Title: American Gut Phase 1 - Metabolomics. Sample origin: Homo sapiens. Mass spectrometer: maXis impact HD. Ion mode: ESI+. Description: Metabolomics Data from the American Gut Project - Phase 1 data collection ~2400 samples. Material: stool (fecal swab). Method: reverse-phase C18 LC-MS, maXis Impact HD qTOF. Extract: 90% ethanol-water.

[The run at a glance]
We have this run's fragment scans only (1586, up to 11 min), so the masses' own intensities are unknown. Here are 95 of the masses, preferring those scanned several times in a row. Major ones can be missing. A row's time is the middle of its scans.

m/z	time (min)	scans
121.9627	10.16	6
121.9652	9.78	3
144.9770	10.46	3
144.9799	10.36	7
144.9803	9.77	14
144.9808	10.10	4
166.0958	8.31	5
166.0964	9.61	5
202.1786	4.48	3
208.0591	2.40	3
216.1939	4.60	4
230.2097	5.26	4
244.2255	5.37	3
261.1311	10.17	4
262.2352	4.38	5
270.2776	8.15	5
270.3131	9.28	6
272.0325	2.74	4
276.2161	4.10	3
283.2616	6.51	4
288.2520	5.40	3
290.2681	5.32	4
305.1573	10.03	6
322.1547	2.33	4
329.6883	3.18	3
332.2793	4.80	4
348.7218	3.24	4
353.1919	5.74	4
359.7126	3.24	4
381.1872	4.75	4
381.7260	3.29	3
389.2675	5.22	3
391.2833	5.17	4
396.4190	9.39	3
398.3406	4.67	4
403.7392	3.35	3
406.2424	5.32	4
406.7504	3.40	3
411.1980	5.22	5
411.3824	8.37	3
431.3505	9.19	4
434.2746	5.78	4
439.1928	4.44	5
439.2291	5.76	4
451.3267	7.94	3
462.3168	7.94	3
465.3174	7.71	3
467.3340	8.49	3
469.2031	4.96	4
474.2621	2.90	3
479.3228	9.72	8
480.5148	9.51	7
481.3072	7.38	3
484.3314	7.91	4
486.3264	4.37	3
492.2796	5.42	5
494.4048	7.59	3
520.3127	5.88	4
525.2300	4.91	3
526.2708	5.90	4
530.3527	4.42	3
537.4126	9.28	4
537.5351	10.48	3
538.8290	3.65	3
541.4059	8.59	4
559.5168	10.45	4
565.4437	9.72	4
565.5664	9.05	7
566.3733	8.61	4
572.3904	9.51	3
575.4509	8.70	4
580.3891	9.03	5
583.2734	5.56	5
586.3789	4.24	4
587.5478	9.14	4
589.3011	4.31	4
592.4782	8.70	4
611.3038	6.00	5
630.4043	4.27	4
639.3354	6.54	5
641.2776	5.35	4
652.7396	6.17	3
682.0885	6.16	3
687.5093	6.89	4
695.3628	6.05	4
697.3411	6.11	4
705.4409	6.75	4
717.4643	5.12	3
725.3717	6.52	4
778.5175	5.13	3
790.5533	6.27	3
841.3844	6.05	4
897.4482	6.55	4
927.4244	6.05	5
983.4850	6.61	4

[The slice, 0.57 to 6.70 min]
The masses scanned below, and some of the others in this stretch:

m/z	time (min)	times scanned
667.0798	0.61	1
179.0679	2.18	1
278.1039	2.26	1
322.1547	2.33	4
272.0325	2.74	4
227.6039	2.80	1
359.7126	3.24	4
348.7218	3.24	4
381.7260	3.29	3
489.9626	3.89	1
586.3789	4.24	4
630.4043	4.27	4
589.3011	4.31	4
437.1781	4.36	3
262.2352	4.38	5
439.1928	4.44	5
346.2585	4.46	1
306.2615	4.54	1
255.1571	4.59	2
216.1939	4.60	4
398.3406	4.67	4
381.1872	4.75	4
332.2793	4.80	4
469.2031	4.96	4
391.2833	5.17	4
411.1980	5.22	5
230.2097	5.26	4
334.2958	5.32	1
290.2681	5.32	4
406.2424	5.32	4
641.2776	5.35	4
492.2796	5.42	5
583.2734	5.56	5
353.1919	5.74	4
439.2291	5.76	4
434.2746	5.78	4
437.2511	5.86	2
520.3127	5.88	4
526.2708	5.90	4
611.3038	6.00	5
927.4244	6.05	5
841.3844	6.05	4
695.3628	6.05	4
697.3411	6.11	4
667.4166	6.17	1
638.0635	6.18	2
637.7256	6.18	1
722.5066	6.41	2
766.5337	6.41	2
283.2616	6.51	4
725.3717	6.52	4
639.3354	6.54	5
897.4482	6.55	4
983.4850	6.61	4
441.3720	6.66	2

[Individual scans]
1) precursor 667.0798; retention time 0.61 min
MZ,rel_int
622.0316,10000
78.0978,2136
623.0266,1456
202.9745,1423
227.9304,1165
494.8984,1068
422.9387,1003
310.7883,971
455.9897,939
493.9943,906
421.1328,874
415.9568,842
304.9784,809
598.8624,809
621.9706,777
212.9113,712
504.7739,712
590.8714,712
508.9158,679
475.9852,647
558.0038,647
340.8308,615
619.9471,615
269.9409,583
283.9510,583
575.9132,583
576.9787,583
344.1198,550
Reads as inorganic or metal-containing ion.

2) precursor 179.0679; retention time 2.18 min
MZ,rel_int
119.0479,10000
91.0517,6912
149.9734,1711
Ion formula C8H12NaO3+; adduct and structure open. Another ion of the same compound would help confirm this.
Assigned peaks:
- m/z 119.0479 C8H7O+

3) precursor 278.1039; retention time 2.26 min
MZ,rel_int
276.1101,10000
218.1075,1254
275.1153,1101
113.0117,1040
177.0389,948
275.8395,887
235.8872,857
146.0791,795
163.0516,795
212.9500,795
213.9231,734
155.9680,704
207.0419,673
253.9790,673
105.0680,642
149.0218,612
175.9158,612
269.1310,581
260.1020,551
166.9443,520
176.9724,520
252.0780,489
Best ion formula, uncertain: C14H16NO5+. This scan alone may not settle the call.

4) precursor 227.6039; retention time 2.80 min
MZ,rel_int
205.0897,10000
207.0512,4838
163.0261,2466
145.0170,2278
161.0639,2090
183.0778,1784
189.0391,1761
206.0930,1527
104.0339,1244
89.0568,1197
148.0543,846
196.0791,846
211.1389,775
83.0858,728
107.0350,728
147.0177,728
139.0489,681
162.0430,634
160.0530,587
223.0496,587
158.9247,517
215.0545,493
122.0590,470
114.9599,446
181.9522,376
Unassigned.

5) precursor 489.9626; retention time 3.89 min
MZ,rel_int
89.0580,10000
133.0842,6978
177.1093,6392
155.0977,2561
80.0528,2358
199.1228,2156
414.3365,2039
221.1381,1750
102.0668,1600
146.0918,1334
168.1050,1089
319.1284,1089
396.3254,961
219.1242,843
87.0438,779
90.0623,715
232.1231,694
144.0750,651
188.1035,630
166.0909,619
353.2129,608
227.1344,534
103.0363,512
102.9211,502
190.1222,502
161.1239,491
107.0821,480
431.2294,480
By mass alone: 146.0918 C5H12N3O2+, 87.0438 C4H7O2+.

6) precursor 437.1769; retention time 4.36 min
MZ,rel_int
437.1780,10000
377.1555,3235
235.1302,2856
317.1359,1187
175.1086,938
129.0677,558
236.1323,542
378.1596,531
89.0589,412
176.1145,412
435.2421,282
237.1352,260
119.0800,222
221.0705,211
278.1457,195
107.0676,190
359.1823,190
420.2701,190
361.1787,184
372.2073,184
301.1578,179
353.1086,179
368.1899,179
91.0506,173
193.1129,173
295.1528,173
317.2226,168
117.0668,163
Ion C20H30NaO9+, likely [M+Na]+ of C20H30O9; structure open. Class: Carboxylic acids and derivatives.
Candidates for C20H30O9 [M+Na]+, with the chance of each:
- 0.11 C=C(CCOC(C)=O)CC1CC(OC(C)=O)C(OC(C)=O)C(CCOC(C)=O)O1
- 0.09 CC(=O)OC(C)CC(CC(CC1CC2CC(CC(=O)O2)O1)OC(C)=O)OC(C)=O (in silico)
- 0.05 CC(=O)OC(C)CC(CC(CC1CC(OC(C)=O)C=CO1)OC(C)=O)OC(C)=O (in silico)
- 0.04 C=CC(CC(COC(C)=O)OC(C)=O)OC(C=C)CC(COC(C)=O)OC(C)=O
- 0.71 something else
Assigned peaks:
- m/z 437.1780 C20H30NaO9+ (precursor)
- m/z 377.1555 C18H26NaO7+
- m/z 359.1823 C19H28NaO5+
- m/z 235.1302 C12H20NaO3+
- m/z 175.1086 C10H16NaO+
- m/z 89.0589 C4H9O2+

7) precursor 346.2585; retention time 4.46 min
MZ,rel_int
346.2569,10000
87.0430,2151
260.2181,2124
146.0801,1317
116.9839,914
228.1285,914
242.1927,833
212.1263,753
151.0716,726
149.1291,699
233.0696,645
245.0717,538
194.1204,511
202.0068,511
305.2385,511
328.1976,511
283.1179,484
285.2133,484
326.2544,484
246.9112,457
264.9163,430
By mass alone: 146.0801 C6H12NO3+, 87.0430 C4H7O2+.

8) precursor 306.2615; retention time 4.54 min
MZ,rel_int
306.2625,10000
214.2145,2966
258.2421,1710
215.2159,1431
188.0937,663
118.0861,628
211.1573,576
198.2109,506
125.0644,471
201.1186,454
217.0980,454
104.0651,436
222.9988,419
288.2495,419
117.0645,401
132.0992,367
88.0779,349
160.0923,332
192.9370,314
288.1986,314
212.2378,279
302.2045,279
Neutral losses: H2O to 288.2495.

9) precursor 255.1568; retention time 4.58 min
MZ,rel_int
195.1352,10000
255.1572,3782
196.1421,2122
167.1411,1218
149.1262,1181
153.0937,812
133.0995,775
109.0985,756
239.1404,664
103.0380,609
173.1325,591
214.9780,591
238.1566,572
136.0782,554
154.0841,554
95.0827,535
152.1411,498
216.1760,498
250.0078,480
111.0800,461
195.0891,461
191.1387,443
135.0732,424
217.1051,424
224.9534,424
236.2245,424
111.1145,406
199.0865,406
Ion formula C12H24NaO4+; adduct and structure open.
Assigned peaks:
- m/z 255.1572 C12H24NaO4+ (precursor)
- m/z 195.1352 C10H20NaO2+
- m/z 167.1411 C9H20NaO+
- m/z 111.0800 C7H11O+
- m/z 103.0380 C4H7O3+

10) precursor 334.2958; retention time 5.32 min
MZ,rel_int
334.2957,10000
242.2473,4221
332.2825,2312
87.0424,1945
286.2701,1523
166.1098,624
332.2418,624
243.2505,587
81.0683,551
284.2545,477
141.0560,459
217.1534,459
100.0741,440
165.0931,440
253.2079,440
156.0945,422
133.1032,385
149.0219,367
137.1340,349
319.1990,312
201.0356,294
Ion formula C18H40NO4+; adduct and structure open. This scan alone may not settle the call.

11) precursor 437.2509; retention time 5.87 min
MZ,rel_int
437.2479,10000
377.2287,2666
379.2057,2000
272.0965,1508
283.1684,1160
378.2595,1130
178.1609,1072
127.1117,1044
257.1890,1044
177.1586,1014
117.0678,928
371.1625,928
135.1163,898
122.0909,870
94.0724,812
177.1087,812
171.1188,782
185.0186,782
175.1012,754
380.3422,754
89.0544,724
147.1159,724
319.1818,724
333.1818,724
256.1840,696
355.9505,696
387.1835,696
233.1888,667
Neutral losses: C2H4O2 to 377.2287, C6H12O6 to 257.1890. By mass alone: 147.1159 C11H15+, 135.1163 C10H15+, 127.1117 C8H15O+.

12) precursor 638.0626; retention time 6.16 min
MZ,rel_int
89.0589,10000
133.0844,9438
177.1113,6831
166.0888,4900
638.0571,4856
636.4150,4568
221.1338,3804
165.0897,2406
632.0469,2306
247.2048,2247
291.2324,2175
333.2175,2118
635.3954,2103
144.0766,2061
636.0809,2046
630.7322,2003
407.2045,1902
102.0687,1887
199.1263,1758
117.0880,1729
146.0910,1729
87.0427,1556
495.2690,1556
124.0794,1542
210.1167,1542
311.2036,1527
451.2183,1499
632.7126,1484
By mass alone: 89.0589 C4H9O2+. Commonly read as 89.0589 (polyethylene glycol unit), though other structures fit.

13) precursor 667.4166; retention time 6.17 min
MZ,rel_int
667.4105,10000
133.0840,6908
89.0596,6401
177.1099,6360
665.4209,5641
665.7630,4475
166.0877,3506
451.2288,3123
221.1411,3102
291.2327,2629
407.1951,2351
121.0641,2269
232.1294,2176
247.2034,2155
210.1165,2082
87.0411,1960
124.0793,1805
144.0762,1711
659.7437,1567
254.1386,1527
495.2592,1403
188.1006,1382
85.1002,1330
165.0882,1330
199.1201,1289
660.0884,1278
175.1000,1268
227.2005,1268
By mass alone: 144.0762 C5H10N3O2+, 89.0596 C4H9O2+, 85.1002 C6H13+. Commonly read as 89.0596 (polyethylene glycol unit), though other structures fit.

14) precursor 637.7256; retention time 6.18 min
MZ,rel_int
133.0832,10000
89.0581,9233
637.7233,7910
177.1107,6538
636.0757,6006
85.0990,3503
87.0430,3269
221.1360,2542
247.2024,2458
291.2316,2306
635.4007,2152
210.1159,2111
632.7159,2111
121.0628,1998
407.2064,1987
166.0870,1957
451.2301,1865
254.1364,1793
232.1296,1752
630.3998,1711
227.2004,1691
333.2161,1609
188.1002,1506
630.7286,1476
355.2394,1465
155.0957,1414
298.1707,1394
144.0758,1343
By mass alone: 144.0758 C5H10N3O2+, 87.0430 C4H7O2+.

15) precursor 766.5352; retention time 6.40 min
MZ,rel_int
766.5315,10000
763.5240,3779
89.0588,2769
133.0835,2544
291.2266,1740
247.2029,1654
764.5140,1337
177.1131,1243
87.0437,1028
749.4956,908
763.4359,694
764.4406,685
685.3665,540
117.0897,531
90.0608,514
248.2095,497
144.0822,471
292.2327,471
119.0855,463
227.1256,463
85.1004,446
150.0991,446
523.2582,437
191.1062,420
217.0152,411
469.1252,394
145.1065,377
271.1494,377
Best ion formula, uncertain: C39H76NO13+. This scan alone may not settle the call.

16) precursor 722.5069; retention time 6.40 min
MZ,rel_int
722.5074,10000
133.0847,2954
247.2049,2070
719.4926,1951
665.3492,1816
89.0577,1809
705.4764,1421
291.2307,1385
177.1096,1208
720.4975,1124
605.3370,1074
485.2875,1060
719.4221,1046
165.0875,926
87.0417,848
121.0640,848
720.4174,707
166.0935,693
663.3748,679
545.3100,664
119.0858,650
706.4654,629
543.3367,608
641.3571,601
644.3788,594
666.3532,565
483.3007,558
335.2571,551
Ion formula C37H72NO12+; adduct and structure open. This scan alone may not settle the call.

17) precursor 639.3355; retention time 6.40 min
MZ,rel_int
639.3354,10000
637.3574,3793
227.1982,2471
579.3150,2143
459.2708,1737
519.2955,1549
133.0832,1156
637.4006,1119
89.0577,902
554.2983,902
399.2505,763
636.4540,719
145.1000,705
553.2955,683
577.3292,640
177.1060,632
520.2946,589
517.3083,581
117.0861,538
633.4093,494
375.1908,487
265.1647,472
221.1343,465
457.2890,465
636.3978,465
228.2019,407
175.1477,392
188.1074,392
Best ion formula, uncertain: C31H52NaO12+. This scan alone may not settle the call.

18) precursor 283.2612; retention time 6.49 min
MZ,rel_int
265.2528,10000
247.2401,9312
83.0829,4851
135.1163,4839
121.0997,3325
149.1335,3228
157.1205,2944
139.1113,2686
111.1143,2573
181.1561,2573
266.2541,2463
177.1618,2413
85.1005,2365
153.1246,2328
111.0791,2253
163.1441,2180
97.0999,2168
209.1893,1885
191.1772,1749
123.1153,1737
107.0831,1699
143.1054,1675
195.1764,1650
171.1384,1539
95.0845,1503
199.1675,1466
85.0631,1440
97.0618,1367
Ion formula C18H35O2+; adduct and structure open. This scan alone may not settle the call.

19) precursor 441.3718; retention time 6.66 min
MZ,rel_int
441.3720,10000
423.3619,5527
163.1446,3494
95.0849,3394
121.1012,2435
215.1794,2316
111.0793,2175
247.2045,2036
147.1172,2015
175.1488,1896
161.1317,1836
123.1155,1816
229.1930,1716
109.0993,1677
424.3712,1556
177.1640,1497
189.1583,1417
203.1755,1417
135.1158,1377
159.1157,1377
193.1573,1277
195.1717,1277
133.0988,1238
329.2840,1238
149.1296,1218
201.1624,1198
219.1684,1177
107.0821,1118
Ion formula C30H49O2+; adduct and structure open. Class: Prenol lipids.
Assigned peaks:
- m/z 441.3720 C30H49O2+ (precursor)
- m/z 424.3712 C30H48O+•
- m/z 423.3619 C30H47O+
- m/z 329.2840 C23H37O+
- m/z 247.2045 C17H27O+
- m/z 215.1794 C16H23+
- m/z 201.1624 C15H21+
- m/z 193.1573 C13H21O+
- m/z 177.1640 C13H21+
- m/z 175.1488 C13H19+
- m/z 161.1317 C12H17+
- m/z 159.1157 C12H15+
- m/z 147.1172 C11H15+
- m/z 135.1158 C10H15+
- m/z 121.1012 C9H13+
- m/z 111.0793 C7H11O+
- m/z 95.0849 C7H11+

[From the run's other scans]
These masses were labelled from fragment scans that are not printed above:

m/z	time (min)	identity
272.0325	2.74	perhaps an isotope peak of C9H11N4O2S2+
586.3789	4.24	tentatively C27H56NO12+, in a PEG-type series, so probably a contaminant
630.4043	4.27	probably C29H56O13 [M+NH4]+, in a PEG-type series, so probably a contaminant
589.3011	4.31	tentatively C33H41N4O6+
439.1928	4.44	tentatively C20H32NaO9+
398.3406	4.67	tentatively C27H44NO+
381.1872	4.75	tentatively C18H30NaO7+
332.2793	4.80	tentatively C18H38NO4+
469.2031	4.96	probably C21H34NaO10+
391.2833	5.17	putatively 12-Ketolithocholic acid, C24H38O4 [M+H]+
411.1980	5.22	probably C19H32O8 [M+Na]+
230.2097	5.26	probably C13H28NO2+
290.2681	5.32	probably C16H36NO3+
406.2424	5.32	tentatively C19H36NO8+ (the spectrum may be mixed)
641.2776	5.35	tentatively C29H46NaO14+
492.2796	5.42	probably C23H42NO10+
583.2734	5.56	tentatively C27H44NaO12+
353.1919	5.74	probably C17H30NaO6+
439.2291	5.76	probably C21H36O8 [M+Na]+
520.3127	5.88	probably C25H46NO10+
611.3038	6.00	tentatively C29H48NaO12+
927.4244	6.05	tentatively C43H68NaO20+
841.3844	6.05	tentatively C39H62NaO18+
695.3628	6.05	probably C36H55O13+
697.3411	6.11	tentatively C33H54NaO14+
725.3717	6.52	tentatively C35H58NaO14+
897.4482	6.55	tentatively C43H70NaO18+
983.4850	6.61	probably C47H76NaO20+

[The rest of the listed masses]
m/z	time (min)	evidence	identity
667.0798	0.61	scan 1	probably an inorganic or metal-containing ion
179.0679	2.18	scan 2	probably C8H12NaO3+
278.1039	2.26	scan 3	tentatively C14H16NO5+
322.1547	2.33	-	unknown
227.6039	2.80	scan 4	unknown
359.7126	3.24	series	probably a PEG-type polymer or detergent, one of a series 44.026 Da apart in neutral mass
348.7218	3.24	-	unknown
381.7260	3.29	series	probably a PEG-type polymer or detergent, one of a series 44.026 Da apart in neutral mass
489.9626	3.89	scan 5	unknown
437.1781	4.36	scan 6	probably C20H30O9 [M+Na]+
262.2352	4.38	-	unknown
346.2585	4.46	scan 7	unknown
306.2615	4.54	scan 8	unknown
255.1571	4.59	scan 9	C12H24NaO4+
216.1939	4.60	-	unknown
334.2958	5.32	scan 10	probably C18H40NO4+
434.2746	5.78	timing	probably [M+NH4]+ of the molecule that gives 439.2291 (C21H36O8)
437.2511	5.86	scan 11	unknown
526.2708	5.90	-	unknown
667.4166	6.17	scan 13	unknown
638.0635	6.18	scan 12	unknown
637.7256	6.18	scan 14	unknown
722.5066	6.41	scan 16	probably C37H72NO12+, in a PEG-type series, so probably a contaminant
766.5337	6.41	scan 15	tentatively C39H76NO13+, in a PEG-type series, so probably a contaminant
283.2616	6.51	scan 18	probably C18H35O2+
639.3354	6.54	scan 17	tentatively C31H52NaO12+
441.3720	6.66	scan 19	C30H49O2+

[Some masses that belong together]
- At 5.76 min, 2 masses probably come from one molecule, C21H36O8: 439.2291 [M+Na]+ and 434.2746 [M+NH4]+.